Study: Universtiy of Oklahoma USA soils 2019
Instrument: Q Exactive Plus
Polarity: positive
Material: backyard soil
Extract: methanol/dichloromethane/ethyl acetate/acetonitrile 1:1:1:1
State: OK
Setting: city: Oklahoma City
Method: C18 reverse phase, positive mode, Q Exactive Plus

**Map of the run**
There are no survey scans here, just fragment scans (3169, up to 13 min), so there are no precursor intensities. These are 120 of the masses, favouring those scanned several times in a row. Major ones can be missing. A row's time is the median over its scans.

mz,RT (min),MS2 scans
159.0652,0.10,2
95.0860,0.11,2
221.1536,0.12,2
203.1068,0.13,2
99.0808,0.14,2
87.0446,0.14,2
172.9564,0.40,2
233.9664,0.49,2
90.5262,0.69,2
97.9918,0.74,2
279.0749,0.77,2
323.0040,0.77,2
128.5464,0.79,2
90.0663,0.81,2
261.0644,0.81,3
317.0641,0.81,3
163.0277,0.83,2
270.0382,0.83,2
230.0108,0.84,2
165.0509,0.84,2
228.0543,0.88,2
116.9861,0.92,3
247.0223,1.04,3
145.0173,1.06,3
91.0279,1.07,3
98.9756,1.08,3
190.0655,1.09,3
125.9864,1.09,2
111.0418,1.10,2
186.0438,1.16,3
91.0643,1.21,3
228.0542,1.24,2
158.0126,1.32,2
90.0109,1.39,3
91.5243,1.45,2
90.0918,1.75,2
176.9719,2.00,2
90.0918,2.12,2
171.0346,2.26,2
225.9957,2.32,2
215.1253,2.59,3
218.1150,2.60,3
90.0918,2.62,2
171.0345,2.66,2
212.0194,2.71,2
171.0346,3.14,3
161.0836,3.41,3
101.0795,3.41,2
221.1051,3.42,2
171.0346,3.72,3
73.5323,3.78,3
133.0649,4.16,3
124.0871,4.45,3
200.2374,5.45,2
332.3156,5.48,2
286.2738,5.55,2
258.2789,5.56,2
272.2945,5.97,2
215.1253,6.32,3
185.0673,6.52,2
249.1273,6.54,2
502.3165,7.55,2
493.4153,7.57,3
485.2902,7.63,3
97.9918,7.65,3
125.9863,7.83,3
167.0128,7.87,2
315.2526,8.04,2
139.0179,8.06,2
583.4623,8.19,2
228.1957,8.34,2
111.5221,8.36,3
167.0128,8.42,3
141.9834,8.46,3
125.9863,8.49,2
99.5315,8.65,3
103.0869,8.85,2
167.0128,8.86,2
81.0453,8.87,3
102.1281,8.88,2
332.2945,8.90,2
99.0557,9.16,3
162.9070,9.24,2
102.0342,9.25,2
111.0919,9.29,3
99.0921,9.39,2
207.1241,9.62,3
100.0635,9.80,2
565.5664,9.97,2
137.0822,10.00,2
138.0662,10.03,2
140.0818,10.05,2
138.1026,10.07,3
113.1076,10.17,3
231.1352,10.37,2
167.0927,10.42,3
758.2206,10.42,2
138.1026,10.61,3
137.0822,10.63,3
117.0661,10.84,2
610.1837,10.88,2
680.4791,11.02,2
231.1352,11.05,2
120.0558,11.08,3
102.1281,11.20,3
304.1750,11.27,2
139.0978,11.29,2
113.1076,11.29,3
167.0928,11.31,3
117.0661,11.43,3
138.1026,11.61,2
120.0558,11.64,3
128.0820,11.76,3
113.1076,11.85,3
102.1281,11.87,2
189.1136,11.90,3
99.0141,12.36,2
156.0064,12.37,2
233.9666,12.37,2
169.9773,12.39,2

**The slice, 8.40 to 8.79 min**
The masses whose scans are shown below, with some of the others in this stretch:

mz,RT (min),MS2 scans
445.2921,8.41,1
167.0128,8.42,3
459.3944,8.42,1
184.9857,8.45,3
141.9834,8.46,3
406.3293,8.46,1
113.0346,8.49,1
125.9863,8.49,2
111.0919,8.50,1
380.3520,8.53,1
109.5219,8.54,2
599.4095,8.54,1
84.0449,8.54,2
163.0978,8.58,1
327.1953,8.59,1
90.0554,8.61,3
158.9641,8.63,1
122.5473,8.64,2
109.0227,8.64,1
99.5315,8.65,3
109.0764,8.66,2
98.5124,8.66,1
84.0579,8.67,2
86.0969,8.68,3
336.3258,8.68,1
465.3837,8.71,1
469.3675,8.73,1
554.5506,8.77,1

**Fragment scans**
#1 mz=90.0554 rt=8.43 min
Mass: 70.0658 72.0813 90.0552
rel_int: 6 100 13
Ion formula C3H8NO2+; adduct and structure open. Much of the strong signal is not assigned to this ion.

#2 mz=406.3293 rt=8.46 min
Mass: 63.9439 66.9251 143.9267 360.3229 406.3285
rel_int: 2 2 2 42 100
Ion formula probably C23H45NNaO3+. This scan alone may not settle the call.
Peak formulas, by exact mass: 360.3229 C22H43NNaO+ loss of CH2O2; 406.3285 precursor

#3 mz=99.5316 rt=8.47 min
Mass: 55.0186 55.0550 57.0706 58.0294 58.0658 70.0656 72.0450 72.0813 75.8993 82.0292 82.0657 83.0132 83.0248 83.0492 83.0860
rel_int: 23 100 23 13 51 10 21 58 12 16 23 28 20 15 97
Formula: undetermined. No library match.

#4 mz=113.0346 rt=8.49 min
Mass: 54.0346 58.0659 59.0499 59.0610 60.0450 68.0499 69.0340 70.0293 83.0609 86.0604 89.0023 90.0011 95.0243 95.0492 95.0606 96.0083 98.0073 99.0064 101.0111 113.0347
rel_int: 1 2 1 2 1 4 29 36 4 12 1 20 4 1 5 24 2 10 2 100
Tentatively Uracil, O=c1cc[nH]c(=O)[nH]1 (C4H4N2O2, [M+H]+).

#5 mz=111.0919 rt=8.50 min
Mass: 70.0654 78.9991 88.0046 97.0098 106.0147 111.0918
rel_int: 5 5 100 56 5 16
Ion formula probably C6H11N2+. The call may need more than this one scan. Much of the strong signal is not assigned to this ion.

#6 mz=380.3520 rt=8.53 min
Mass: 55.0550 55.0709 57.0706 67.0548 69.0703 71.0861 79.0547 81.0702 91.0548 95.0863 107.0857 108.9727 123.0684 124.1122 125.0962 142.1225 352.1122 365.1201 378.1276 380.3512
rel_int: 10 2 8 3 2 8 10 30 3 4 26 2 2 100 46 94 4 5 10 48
Likely formula C24H45NO2 ([M+H]+, ion C24H46NO2+).
Peak formulas, by exact mass: 55.0550 C4H7+; 57.0706 C4H9+; 71.0861 C5H11+; 79.0547 C6H7+; 81.0702 C6H9+; 107.0857 C8H11+; 124.1122 C8H14N+; 125.0962 C8H13O+; 142.1225 C8H16NO+; 380.3512 precursor

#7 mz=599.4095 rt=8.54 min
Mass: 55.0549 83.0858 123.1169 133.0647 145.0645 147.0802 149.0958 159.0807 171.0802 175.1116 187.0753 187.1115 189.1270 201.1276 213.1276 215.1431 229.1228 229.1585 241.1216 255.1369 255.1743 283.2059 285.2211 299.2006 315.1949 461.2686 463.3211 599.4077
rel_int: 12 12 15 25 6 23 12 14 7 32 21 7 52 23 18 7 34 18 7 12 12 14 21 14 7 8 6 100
Ion formula C40H55O4+; adduct and structure open. Class: Prenol lipids.
Peak formulas, by exact mass: 55.0549 C4H7+; 83.0858 C6H11+; 123.1169 C9H15+; 133.0647 C9H9O+; 145.0645 C10H9O+; 147.0802 C10H11O+; 149.0958 C10H13O+; 159.0807 C11H11O+; 171.0802 C12H11O+; 175.1116 C12H15O+; 187.0753 C12H11O2+; 187.1115 C13H15O+; 189.1270 C13H17O+; 201.1276 C14H17O+; 213.1276 C15H17O+; 215.1431 C15H19O+; 229.1228 C15H17O2+; 229.1585 C16H21O+; 241.1216 C16H17O2+; 255.1743 C18H23O+; 283.2059 C20H27O+; 285.2211 C20H29O+; 299.2006 C20H27O2+; 315.1949 C20H27O3+; 461.2686 C30H37O4+ loss of C10H18; 463.3211 C31H43O3+ loss of C9H12O; 599.4077 precursor

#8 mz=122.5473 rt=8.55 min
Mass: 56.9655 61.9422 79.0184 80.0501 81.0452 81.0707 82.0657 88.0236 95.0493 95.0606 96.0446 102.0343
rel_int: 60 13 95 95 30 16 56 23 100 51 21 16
Formula: undetermined. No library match.

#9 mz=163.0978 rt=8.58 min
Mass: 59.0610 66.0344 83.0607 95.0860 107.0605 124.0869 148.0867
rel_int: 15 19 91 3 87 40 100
Ion formula C8H11N4+; adduct and structure open.
Peak formulas, by exact mass: 59.0610 C2H7N2+ loss of C6H4N2; 66.0344 C4H4N+ loss of C4H7N3; 83.0607 C4H7N2+ loss of C4H4N2; 107.0605 C6H7N2+ loss of C2H4N2; 124.0869 C6H10N3+ loss of C2HN

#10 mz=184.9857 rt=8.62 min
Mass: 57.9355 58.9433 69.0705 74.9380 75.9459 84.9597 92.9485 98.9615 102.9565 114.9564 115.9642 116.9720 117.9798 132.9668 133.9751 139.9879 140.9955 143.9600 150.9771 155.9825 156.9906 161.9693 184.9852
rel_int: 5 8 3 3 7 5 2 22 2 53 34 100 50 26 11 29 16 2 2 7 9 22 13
Likely inorganic or metal-containing ion.

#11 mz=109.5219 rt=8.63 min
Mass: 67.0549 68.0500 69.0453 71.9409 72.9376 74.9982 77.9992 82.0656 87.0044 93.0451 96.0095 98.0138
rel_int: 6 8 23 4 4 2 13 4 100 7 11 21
Formula: undetermined. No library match.

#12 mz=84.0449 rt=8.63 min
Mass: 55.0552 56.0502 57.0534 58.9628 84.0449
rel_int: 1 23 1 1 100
Ion formula C4H6NO+; adduct and structure open. This scan alone may not settle the call.
Peak formulas, by exact mass: 56.0502 C3H6N+ loss of CO; 84.0449 precursor

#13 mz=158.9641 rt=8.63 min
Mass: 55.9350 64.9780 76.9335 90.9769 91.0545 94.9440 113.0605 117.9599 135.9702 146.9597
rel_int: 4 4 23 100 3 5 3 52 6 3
Likely salt cluster ion.

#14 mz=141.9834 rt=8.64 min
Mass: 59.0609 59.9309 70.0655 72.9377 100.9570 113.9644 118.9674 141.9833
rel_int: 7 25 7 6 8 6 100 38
Likely inorganic or metal-containing ion. This scan alone may not settle the call.

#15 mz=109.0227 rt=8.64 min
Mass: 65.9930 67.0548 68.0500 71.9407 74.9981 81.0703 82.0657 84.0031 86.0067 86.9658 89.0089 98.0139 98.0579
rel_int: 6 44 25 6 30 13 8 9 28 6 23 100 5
Formula: undetermined. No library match.

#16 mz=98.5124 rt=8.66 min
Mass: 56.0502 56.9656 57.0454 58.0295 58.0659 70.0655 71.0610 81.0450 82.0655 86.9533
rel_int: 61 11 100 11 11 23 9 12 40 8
Formula: undetermined. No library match.

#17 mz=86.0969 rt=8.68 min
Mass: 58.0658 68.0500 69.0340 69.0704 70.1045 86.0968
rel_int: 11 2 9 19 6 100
Likely formula C5H11N ([M+H]+, ion C5H12N+).
Peak formulas, by exact mass: 58.0658 C3H8N+ loss of C2H4; 69.0704 C5H9+ loss of NH3; 86.0968 precursor
Candidates for C5H11N [M+H]+, with the chance of each: Piperidine, C1CCNCC1 40%; 3-methylbutan-1-imine, CC(C)CC=N 10%; 2-methylbutan-1-imine, CCC(C)C=N 4%; other 46%

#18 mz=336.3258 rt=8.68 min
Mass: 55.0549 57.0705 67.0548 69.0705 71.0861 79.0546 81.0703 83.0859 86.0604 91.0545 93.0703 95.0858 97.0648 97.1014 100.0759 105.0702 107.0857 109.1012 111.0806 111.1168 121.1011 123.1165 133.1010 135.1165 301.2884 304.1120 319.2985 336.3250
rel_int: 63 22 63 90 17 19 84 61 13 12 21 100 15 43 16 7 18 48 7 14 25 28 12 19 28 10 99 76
Tentatively the lipid FA 22:2 amide (C22H41NO, [M+H]+).
Peak formulas, by exact mass: 55.0549 C4H7+; 57.0705 C4H9+; 67.0548 C5H7+; 69.0705 C5H9+; 71.0861 C5H11+; 79.0546 C6H7+; 81.0703 C6H9+; 83.0859 C6H11+; 86.0604 C4H8NO+; 91.0545 C7H7+; 93.0703 C7H9+; 95.0858 C7H11+; 97.0648 C6H9O+; 97.1014 C7H13+; 100.0759 C5H10NO+; 105.0702 C8H9+; 107.0857 C8H11+; 109.1012 C8H13+; 111.0806 C7H11O+; 111.1168 C8H15+; 121.1011 C9H13+; 123.1165 C9H15+; 133.1010 C10H13+; 135.1165 C10H15+; 301.2884 C22H37+ loss of H2O + NH3; 336.3250 precursor

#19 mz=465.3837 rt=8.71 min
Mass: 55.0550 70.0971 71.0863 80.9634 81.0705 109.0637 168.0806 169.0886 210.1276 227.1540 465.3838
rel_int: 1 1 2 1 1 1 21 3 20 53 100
Ion formula probably C31H49N2O+.
Peak formulas, by exact mass: 168.0806 C12H10N+; 210.1276 C15H16N+; 227.1540 C15H19N2+; 465.3838 precursor

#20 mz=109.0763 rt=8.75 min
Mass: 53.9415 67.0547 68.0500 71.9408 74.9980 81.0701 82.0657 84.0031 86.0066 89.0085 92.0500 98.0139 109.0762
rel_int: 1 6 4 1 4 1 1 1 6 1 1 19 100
Likely formula C6H8N2 ([M+H]+, ion C6H9N2+).

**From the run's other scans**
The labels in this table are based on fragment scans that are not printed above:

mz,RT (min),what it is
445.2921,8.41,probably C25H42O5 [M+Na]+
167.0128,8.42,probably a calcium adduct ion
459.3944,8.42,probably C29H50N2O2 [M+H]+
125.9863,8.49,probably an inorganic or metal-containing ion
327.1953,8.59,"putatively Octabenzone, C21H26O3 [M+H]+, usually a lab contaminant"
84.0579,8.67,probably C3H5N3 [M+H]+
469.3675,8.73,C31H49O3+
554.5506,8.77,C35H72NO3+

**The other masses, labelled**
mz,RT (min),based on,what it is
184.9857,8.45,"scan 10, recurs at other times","probably an inorganic or metal-containing ion (perhaps background, or a peak's tail)"
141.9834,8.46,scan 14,probably an inorganic or metal-containing ion
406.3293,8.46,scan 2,tentatively C23H45NNaO3+
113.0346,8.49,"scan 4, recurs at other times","tentatively Uracil, C4H4N2O2 [M+H]+ (perhaps background, or a peak's tail)"
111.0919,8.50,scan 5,tentatively C6H11N2+ (the spectrum may be mixed)
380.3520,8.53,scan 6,probably C24H45NO2 [M+H]+
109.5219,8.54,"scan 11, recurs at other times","unassigned (perhaps background, or a peak's tail)"
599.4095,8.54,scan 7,C40H55O4+
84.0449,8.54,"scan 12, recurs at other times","probably C4H6NO+ (perhaps background, or a peak's tail)"
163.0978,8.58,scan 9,C8H11N4+
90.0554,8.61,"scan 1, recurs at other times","probably C3H8NO2+ (the spectrum may be mixed) (perhaps background, or a peak's tail)"
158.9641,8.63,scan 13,probably a salt cluster ion
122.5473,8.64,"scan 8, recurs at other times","unassigned (perhaps background, or a peak's tail)"
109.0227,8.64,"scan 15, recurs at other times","unassigned (perhaps background, or a peak's tail)"
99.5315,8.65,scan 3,unassigned
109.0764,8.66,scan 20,probably C6H8N2 [M+H]+
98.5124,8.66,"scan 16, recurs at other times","unassigned (perhaps background, or a peak's tail)"
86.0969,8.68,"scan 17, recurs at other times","probably C5H11N [M+H]+ (perhaps background, or a peak's tail)"
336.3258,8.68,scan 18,"tentatively FA 22:2 amide, C22H41NO [M+H]+, usually a lab contaminant"
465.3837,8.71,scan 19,tentatively C31H49N2O+